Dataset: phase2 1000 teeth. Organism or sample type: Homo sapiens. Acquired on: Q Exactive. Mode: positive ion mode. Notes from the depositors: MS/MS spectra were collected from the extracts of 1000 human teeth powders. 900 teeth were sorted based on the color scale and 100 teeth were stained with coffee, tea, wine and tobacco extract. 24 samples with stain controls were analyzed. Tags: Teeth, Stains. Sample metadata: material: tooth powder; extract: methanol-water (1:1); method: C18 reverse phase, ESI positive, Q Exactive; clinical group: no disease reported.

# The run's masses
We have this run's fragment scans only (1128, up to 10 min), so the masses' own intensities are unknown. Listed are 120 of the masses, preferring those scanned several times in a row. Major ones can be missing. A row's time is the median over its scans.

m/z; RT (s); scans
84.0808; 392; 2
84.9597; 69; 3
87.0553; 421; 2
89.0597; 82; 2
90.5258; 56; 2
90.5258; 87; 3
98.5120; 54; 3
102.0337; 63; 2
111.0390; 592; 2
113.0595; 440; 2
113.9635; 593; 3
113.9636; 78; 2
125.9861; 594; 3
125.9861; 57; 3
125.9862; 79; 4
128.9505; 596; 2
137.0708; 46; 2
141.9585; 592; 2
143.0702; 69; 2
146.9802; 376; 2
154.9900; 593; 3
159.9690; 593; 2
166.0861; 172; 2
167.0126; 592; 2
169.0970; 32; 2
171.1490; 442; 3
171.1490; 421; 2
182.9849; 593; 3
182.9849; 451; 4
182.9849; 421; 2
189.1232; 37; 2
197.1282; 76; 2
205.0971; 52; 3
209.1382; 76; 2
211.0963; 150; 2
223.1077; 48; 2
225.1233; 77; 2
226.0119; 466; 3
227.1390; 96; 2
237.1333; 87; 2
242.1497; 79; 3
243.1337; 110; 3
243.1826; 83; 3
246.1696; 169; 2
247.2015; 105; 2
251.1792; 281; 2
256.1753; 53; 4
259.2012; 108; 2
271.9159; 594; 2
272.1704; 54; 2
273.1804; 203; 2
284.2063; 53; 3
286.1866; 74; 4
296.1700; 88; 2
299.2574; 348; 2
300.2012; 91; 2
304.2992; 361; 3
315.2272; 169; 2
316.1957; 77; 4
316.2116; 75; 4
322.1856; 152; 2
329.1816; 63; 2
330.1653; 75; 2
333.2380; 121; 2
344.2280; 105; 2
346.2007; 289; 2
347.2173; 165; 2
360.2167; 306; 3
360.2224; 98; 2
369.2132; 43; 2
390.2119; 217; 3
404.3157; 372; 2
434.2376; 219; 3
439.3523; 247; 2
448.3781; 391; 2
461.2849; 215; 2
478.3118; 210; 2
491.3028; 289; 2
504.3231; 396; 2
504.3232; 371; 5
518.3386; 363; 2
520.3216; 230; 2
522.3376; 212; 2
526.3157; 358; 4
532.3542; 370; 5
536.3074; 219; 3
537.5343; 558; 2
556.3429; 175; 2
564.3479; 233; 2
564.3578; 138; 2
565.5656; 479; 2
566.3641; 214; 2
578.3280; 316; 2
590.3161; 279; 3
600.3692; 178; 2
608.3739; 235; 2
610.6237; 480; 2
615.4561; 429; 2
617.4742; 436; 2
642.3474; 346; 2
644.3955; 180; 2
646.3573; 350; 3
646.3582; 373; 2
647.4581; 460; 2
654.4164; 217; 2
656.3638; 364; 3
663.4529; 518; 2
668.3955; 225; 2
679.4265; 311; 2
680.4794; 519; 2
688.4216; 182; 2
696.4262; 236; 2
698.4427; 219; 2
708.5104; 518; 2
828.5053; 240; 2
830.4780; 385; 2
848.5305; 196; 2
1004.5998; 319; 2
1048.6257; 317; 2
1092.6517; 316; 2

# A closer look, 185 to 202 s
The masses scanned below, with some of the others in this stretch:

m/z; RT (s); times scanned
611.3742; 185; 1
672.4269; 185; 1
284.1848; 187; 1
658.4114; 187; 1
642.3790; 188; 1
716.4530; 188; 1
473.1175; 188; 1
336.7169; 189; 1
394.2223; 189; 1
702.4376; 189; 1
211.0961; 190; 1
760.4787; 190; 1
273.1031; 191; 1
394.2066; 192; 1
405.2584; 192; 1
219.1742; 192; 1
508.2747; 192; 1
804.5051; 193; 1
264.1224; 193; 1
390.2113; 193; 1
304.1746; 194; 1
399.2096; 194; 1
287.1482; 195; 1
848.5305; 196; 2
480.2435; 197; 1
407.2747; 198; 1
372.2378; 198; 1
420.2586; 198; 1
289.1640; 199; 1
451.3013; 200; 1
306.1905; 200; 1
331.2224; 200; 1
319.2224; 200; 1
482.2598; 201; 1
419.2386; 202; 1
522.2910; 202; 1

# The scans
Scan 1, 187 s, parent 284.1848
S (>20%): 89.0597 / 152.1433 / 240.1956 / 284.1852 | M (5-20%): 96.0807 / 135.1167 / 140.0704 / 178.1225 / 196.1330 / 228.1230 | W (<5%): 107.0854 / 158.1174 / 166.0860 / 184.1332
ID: Ion formula C15H26NO4+; adduct and structure open. Estimated probability 0.91.
Peaks: m/z 96.0807 C6H10N+; m/z 107.0854 C8H11+; m/z 135.1167 C10H15+; m/z 140.0704 C7H10NO2+; m/z 152.1433 C10H18N+; m/z 158.1174 C8H16NO2+; m/z 166.0860 C9H12NO2+; m/z 178.1225 C11H16NO+; m/z 184.1332 C10H18NO2+; m/z 196.1330 C11H18NO2+; m/z 228.1230 C11H18NO4+; m/z 240.1956 C14H26NO2+; m/z 284.1852 C15H26NO4+ (precursor)

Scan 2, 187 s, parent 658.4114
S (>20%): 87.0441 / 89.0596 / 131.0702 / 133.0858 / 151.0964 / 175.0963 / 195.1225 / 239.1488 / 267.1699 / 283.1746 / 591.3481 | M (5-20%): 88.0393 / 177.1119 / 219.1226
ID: Low-mass fragments fit 151.0964 C6H15O4+, 133.0858 C6H13O3+, 131.0702 C6H11O3+, 89.0596 C4H9O2+, 88.0393 C3H6NO2+, 87.0441 C4H7O2+. Often a marker: 133.0858 (polyethylene glycol unit), 89.0596 (polyethylene glycol unit); isomers are possible.

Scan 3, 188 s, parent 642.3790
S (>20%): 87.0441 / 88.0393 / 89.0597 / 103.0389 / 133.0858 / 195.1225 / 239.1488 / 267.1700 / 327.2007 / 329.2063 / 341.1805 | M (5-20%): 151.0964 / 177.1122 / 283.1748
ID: Low-mass fragments fit 151.0964 C6H15O4+, 133.0858 C6H13O3+, 103.0389 C4H7O3+, 89.0597 C4H9O2+, 88.0393 C3H6NO2+, 87.0441 C4H7O2+. Often a marker: 133.0858 (polyethylene glycol unit), 89.0597 (polyethylene glycol unit); isomers are possible.

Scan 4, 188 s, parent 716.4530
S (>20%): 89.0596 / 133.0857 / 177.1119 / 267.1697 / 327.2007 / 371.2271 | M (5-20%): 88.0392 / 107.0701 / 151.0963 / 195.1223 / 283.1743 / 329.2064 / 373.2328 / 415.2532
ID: Low-mass fragments fit 133.0857 C6H13O3+, 107.0701 C4H11O3+, 89.0596 C4H9O2+, 88.0392 C3H6NO2+. Often a marker: 133.0857 (polyethylene glycol unit), 89.0596 (polyethylene glycol unit); isomers are possible.

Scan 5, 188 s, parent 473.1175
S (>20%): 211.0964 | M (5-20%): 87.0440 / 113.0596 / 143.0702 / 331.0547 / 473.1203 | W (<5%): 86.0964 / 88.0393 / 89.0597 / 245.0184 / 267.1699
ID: Candidate ion formulas, none certain: C22H21N2O10+, score 0.15. Low-mass fragments fit 143.0702 C7H11O3+, 113.0596 C6H9O2+, 87.0440 C4H7O2+.

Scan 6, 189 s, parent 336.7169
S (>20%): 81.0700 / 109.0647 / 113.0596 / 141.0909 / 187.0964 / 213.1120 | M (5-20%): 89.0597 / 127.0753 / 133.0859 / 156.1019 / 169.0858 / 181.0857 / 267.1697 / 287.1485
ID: Low-mass fragments fit 133.0859 C6H13O3+, 127.0753 C7H11O2+, 113.0596 C6H9O2+, 109.0647 C7H9O+, 89.0597 C4H9O2+, 81.0700 C6H9+. Often a marker: 133.0859 (polyethylene glycol unit), 89.0597 (polyethylene glycol unit); isomers are possible.

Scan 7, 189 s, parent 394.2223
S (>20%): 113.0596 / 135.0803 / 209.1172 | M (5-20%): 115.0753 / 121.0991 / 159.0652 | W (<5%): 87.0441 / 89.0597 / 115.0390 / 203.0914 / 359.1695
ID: Tentatively Bisphenol A bis(2,3-dihydroxypropyl) ether, CC(C)(c1ccc(OCC(O)CO)cc1)c1ccc(OCC(O)CO)cc1 or a related isomer (C21H28O6, [M+NH4]+). Estimated probability 0.53.
Peaks: m/z 113.0596 C6H9O2+; m/z 115.0390 C5H7O3+; m/z 115.0753 C6H11O2+; m/z 135.0803 C9H11O+; m/z 159.0652 C7H11O4+; m/z 209.1172 C12H17O3+
Possible structures for C21H28O6 [M+NH4]+ (probability): Bisphenol A bis(2,3-dihydroxypropyl) ether, CC(C)(c1ccc(OCC(O)CO)cc1)c1ccc(OCC(O)CO)cc1 (31%); other (69%)

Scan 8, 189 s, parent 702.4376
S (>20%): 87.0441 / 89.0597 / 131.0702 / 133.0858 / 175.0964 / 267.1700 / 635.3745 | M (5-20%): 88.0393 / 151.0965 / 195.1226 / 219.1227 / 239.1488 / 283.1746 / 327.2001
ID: Low-mass fragments fit 151.0965 C6H15O4+, 133.0858 C6H13O3+, 131.0702 C6H11O3+, 89.0597 C4H9O2+, 88.0393 C3H6NO2+, 87.0441 C4H7O2+. Often a marker: 133.0858 (polyethylene glycol unit), 89.0597 (polyethylene glycol unit); isomers are possible.

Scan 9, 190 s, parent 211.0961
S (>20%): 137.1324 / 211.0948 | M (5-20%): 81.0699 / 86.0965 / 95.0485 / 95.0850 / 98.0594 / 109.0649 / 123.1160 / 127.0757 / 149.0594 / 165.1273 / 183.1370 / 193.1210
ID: Low-mass fragments fit 127.0757 C7H11O2+, 109.0649 C7H9O+, 95.0850 C7H11+, 81.0699 C6H9+.

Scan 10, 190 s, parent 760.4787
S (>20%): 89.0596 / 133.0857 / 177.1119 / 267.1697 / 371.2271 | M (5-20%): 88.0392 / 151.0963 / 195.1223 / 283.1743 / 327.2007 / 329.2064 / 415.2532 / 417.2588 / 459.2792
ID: Low-mass fragments fit 133.0857 C6H13O3+, 89.0596 C4H9O2+, 88.0392 C3H6NO2+. Often a marker: 133.0857 (polyethylene glycol unit), 89.0596 (polyethylene glycol unit); isomers are possible.

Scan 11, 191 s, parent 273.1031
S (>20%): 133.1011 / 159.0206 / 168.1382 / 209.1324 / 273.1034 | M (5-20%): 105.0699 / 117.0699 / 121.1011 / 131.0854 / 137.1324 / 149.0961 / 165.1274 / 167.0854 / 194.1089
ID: Candidate ion formulas, none certain: C16H18O2P+, score 0.81; C17H18ClO+, score 0.16. Low-mass fragments fit 133.1011 C10H13+, 131.0854 C10H11+, 121.1011 C9H13+, 117.0699 C9H9+, 105.0699 C8H9+.

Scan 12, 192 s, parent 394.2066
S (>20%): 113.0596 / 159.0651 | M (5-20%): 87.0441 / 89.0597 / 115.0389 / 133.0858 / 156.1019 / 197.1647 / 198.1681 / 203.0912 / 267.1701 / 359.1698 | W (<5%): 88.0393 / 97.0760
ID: Tentative composition C17H32NO9+. Another ion of the same compound would help confirm this. Estimated probability 0.75.
Peaks: m/z 87.0441 C4H7O2+; m/z 88.0393 C3H6NO2+; m/z 89.0597 C4H9O2+; m/z 113.0596 C6H9O2+; m/z 115.0389 C5H7O3+; m/z 133.0858 C6H13O3+; m/z 156.1019 C8H14NO2+; m/z 159.0651 C7H11O4+; m/z 203.0912 C9H15O5+; m/z 359.1698 C17H27O8+

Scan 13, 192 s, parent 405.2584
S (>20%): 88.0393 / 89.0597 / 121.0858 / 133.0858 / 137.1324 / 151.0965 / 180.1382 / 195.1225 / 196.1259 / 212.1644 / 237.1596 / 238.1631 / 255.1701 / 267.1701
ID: Candidate ion formulas, none certain: C19H37N2O7+, score 0.72. If right, neutral C19H36N2O7, [M+H]+. If C19H37N2O7+: peaks explained: 255.1701 C13H23N2O3+, 212.1644 C12H22NO2+, 195.1225 C8H19O5+, 180.1382 C11H18NO+, 151.0965 C6H15O4+, 137.1324 C10H17+, 133.0858 C6H13O3+, 121.0858 C5H13O3+, 89.0597 C4H9O2+, 88.0393 C3H6NO2+.

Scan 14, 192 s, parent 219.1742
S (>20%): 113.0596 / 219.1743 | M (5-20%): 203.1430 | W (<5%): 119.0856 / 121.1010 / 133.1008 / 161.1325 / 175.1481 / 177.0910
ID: Ion formula C15H23O+; adduct and structure open.

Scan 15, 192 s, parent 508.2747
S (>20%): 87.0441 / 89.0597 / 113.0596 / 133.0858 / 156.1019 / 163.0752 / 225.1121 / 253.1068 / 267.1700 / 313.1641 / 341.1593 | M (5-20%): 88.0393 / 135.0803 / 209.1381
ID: Low-mass fragments fit 156.1019 C8H14NO2+, 135.0803 C9H11O+, 133.0858 C6H13O3+, 113.0596 C6H9O2+, 89.0597 C4H9O2+, 88.0393 C3H6NO2+, 87.0441 C4H7O2+. Often a marker: 133.0858 (polyethylene glycol unit), 89.0597 (polyethylene glycol unit); isomers are possible.

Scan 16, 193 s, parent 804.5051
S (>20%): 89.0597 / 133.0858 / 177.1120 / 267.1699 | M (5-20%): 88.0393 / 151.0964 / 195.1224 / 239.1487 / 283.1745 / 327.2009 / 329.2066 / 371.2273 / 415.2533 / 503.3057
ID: Low-mass fragments fit 151.0964 C6H15O4+, 133.0858 C6H13O3+, 89.0597 C4H9O2+, 88.0393 C3H6NO2+. Often a marker: 133.0858 (polyethylene glycol unit), 89.0597 (polyethylene glycol unit); isomers are possible.

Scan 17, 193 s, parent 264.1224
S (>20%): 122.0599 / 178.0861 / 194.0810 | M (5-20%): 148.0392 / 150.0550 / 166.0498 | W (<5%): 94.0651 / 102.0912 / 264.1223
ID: Ion formula C14H18NO4+; adduct and structure open. Estimated probability 0.99.
Peaks: m/z 94.0651 C6H8N+; m/z 122.0599 C7H8NO+; m/z 148.0392 C8H6NO2+; m/z 150.0550 C8H8NO2+; m/z 166.0498 C8H8NO3+; m/z 178.0861 C10H12NO2+; m/z 194.0810 C10H12NO3+; m/z 264.1223 C14H18NO4+ (precursor)

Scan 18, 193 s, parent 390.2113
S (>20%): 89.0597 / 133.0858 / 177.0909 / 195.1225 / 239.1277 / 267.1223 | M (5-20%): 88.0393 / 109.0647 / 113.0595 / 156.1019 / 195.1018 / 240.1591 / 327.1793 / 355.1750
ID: Likely formula C18H28O8 ([M+NH4]+, ion C18H32NO8+). Estimated probability 0.82.
Peaks: m/z 89.0597 C4H9O2+; m/z 109.0647 C7H9O+; m/z 113.0595 C6H9O2+; m/z 133.0858 C6H13O3+; m/z 156.1019 C8H14NO2+; m/z 177.0909 C11H13O2+; m/z 195.1018 C11H15O3+; m/z 195.1225 C8H19O5+; m/z 239.1277 C13H19O4+; m/z 240.1591 C13H22NO3+; m/z 327.1793 C17H27O6+; m/z 355.1750 C18H27O7+

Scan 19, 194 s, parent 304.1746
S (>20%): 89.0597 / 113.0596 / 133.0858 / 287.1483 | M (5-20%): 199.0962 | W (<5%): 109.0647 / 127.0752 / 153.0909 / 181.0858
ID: Likely formula C14H22O6 ([M+NH4]+, ion C14H26NO6+). Estimated probability 0.90.
Peaks: m/z 89.0597 C4H9O2+; m/z 113.0596 C6H9O2+; m/z 133.0858 C6H13O3+; m/z 199.0962 C10H15O4+; m/z 287.1483 C14H23O6+

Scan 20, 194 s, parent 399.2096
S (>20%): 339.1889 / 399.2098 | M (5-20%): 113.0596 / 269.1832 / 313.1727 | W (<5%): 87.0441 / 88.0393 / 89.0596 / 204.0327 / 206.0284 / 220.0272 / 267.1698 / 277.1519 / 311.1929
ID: Likely formula C17H32N2O7 ([M+Na]+, ion C17H32N2NaO7+). Estimated probability 0.91. Likely class: Carboxylic acids and derivatives.
Peaks: m/z 87.0441 C4H7O2+; m/z 88.0393 C3H6NO2+; m/z 113.0596 C6H9O2+; m/z 267.1698 C14H23N2O3+; m/z 269.1832 C12H26N2NaO3+; m/z 277.1519 C13H22N2NaO3+; m/z 311.1929 C14H28N2NaO4+; m/z 313.1727 C13H26N2NaO5+; m/z 339.1889 C15H28N2NaO5+; m/z 399.2098 C17H32N2NaO7+ (precursor)

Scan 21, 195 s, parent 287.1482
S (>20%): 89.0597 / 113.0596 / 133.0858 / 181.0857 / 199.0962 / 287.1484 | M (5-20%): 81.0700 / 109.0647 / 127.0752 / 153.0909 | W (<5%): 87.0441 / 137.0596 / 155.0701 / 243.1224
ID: Elutes with scan 19, and together they fit one molecule, C14H22O6, as [M+NH4]+ there and [M+H]+ here. That would make the ion C14H23O6+.
Peaks: m/z 81.0700 C6H9+; m/z 89.0597 C4H9O2+; m/z 109.0647 C7H9O+; m/z 113.0596 C6H9O2+; m/z 127.0752 C7H11O2+; m/z 133.0858 C6H13O3+; m/z 137.0596 C8H9O2+; m/z 153.0909 C9H13O2+; m/z 181.0857 C10H13O3+; m/z 199.0962 C10H15O4+; m/z 287.1484 C14H23O6+ (precursor)
Possible structures for C14H22O6 [M+H]+ (probability): C=C(C)C(=O)OCCOCCOCCOC(=O)C(=C)C (37%); other (63%)

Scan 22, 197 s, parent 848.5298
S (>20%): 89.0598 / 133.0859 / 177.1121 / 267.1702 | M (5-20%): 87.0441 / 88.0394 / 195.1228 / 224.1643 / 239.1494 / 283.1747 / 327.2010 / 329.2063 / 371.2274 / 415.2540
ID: Low-mass fragments fit 133.0859 C6H13O3+, 89.0598 C4H9O2+, 88.0394 C3H6NO2+, 87.0441 C4H7O2+. Often a marker: 133.0859 (polyethylene glycol unit), 89.0598 (polyethylene glycol unit); isomers are possible.

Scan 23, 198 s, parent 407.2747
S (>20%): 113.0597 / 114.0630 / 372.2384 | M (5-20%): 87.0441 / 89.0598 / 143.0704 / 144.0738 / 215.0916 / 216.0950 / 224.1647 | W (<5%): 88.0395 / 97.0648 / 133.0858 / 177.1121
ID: Losses from the precursor: H2O + NH3 to 372.2384. Low-mass fragments fit 143.0704 C7H11O3+, 113.0597 C6H9O2+, 89.0598 C4H9O2+, 87.0441 C4H7O2+. Often a marker: 89.0598 (polyethylene glycol unit); isomers are possible.

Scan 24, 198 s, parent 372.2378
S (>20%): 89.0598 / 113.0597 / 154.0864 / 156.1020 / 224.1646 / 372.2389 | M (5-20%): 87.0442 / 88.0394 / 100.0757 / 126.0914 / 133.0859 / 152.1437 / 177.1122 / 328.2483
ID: Tentative composition C19H34NO6+. Estimated probability 0.60.
Peaks: m/z 87.0442 C4H7O2+; m/z 88.0394 C3H6NO2+; m/z 89.0598 C4H9O2+; m/z 100.0757 C5H10NO+; m/z 113.0597 C6H9O2+; m/z 126.0914 C7H12NO+; m/z 133.0859 C6H13O3+; m/z 152.1437 C10H18N+; m/z 154.0864 C8H12NO2+; m/z 156.1020 C8H14NO2+; m/z 177.1122 C8H17O4+; m/z 224.1646 C13H22NO2+; m/z 328.2483 C18H34NO4+; m/z 372.2389 C19H34NO6+ (precursor)

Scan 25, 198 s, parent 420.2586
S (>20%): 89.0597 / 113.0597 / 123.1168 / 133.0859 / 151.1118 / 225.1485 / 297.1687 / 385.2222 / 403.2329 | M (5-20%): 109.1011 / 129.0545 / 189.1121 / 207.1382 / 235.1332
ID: Likely formula C20H34O8 ([M+NH4]+, ion C20H38NO8+). Estimated probability 0.97.
Peaks: m/z 89.0597 C4H9O2+; m/z 109.1011 C8H13+; m/z 113.0597 C6H9O2+; m/z 123.1168 C9H15+; m/z 129.0545 C6H9O3+; m/z 133.0859 C6H13O3+; m/z 151.1118 C10H15O+; m/z 189.1121 C9H17O4+; m/z 207.1382 C13H19O2+; m/z 225.1485 C13H21O3+; m/z 385.2222 C20H33O7+; m/z 403.2329 C20H35O8+

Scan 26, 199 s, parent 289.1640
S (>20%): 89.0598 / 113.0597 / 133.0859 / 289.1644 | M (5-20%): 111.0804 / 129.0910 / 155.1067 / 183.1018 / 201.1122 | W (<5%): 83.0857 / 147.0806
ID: Likely formula C14H24O6 ([M+H]+, ion C14H25O6+). This scan alone may not settle the call. Estimated probability 0.81.
Peaks: m/z 83.0857 C6H11+; m/z 89.0598 C4H9O2+; m/z 111.0804 C7H11O+; m/z 113.0597 C6H9O2+; m/z 129.0910 C7H13O2+; m/z 133.0859 C6H13O3+; m/z 155.1067 C9H15O2+; m/z 183.1018 C10H15O3+; m/z 201.1122 C10H17O4+; m/z 289.1644 C14H25O6+ (precursor)

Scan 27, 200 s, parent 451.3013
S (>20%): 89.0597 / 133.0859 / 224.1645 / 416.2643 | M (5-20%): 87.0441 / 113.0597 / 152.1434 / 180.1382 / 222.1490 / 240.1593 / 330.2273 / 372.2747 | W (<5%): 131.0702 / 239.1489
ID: Candidate ion formulas, none certain: C21H43N2O8+, score 0.31. Losses from the precursor: H2O + NH3 to 416.2643. Low-mass fragments fit 152.1434 C10H18N+, 133.0859 C6H13O3+, 113.0597 C6H9O2+, 89.0597 C4H9O2+, 87.0441 C4H7O2+. Often a marker: 133.0859 (polyethylene glycol unit), 89.0597 (polyethylene glycol unit); isomers are possible.

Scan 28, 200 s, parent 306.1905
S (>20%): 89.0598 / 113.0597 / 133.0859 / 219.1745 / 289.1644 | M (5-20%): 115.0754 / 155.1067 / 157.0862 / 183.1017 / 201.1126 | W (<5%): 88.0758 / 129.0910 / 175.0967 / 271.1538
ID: Elutes with scan 26, and the two masses fit one molecule, C14H24O6, as [M+H]+ there and [M+NH4]+ here. That would make the ion C14H28NO6+.
Peaks: m/z 89.0598 C4H9O2+; m/z 113.0597 C6H9O2+; m/z 115.0754 C6H11O2+; m/z 133.0859 C6H13O3+; m/z 155.1067 C9H15O2+; m/z 157.0862 C8H13O3+; m/z 201.1126 C10H17O4+; m/z 289.1644 C14H25O6+
Possible structures for C14H24O6 [M+NH4]+ (probability): O=C1CCCCCCC(=O)OCCOCCOCCO1 (in silico) (9%); 1,4,7,10,13,16-hexaoxacycloicos-18-yne, C1#CCOCCOCCOCCOCCOCCOC1 (5%); CC1(C)C(=O)OCCOCCOCCOC(=O)C1(C)C (in silico) (4%); other (82%)

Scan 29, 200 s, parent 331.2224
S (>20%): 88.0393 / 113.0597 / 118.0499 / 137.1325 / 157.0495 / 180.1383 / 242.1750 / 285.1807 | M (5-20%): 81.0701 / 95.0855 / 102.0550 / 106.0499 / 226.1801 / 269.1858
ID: Tentative composition C16H31N2O5+. Estimated probability 0.55.
Peaks: m/z 81.0701 C6H9+; m/z 88.0393 C3H6NO2+; m/z 95.0855 C7H11+; m/z 102.0550 C4H8NO2+; m/z 106.0499 C3H8NO3+; m/z 113.0597 C6H9O2+; m/z 118.0499 C4H8NO3+; m/z 137.1325 C10H17+; m/z 157.0495 C7H9O4+; m/z 180.1383 C11H18NO+; m/z 226.1801 C13H24NO2+; m/z 242.1750 C13H24NO3+; m/z 269.1858 C14H25N2O3+; m/z 285.1807 C14H25N2O4+

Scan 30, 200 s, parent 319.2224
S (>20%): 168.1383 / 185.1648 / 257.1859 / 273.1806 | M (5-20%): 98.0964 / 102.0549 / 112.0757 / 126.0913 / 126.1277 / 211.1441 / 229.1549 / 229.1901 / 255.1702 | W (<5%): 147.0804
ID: Likely formula C15H30N2O5 ([M+H]+, ion C15H31N2O5+). Estimated probability 0.95. Likely class: Carboxylic acids and derivatives.
Peaks: m/z 98.0964 C6H12N+; m/z 102.0549 C4H8NO2+; m/z 112.0757 C6H10NO+; m/z 126.0913 C7H12NO+; m/z 126.1277 C8H16N+; m/z 147.0804 C10H11O+; m/z 168.1383 C10H18NO+; m/z 185.1648 C10H21N2O+; m/z 229.1549 C11H21N2O3+; m/z 229.1901 C12H25N2O2+; m/z 255.1702 C13H23N2O3+; m/z 257.1859 C13H25N2O3+; m/z 273.1806 C13H25N2O4+

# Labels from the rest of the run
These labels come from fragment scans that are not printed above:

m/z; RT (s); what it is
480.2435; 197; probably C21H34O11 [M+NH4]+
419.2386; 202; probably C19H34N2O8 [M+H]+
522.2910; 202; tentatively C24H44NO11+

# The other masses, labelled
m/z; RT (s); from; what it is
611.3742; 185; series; probably an ethoxylated polymer, in a series 44.026 Da apart in neutral mass
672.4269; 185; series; probably an ethoxylated polymer, in a series 44.026 Da apart in neutral mass
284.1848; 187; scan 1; C15H26NO4+
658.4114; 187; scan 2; unassigned
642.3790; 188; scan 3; unassigned
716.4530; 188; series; probably an ethoxylated polymer, in a series 44.026 Da apart in neutral mass
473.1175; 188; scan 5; unassigned
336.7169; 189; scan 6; unassigned
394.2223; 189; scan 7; tentatively Bisphenol A bis(2,3-dihydroxypropyl) ether or an isomer, C21H28O6 [M+NH4]+, usually a lab contaminant
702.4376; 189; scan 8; unassigned
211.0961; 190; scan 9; unassigned
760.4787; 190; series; probably an ethoxylated polymer, in a series 44.026 Da apart in neutral mass
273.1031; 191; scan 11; unassigned
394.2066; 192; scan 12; tentatively C17H32NO9+
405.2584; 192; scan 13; unassigned
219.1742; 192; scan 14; probably C15H23O+
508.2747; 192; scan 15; unassigned
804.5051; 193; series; probably an ethoxylated polymer, in a series 44.026 Da apart in neutral mass
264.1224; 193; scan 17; C14H18NO4+
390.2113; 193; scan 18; probably C18H28O8 [M+NH4]+
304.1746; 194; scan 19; probably C14H22O6 [M+NH4]+
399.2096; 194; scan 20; probably C17H32N2O7 [M+Na]+
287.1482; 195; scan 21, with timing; probably [M+H]+ of the molecule that gives 304.1746 (C14H22O6)
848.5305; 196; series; probably an ethoxylated polymer, in a series 44.026 Da apart in neutral mass
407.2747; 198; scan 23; unassigned
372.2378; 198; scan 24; tentatively C19H34NO6+
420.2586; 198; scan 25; probably C20H34O8 [M+NH4]+
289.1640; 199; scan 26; probably C14H24O6 [M+H]+
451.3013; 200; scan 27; unassigned
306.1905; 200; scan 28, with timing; probably [M+NH4]+ of the molecule that gives 289.1640 (C14H24O6)
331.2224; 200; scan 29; tentatively C16H31N2O5+
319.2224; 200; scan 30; probably C15H30N2O5 [M+H]+
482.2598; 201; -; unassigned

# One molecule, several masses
- At 194 s, 2 masses probably come from one molecule, C14H22O6: 304.1746 [M+NH4]+ and 287.1482 [M+H]+.
- At 199 s, 2 masses probably come from one molecule, C14H24O6: 289.1640 [M+H]+ and 306.1905 [M+NH4]+.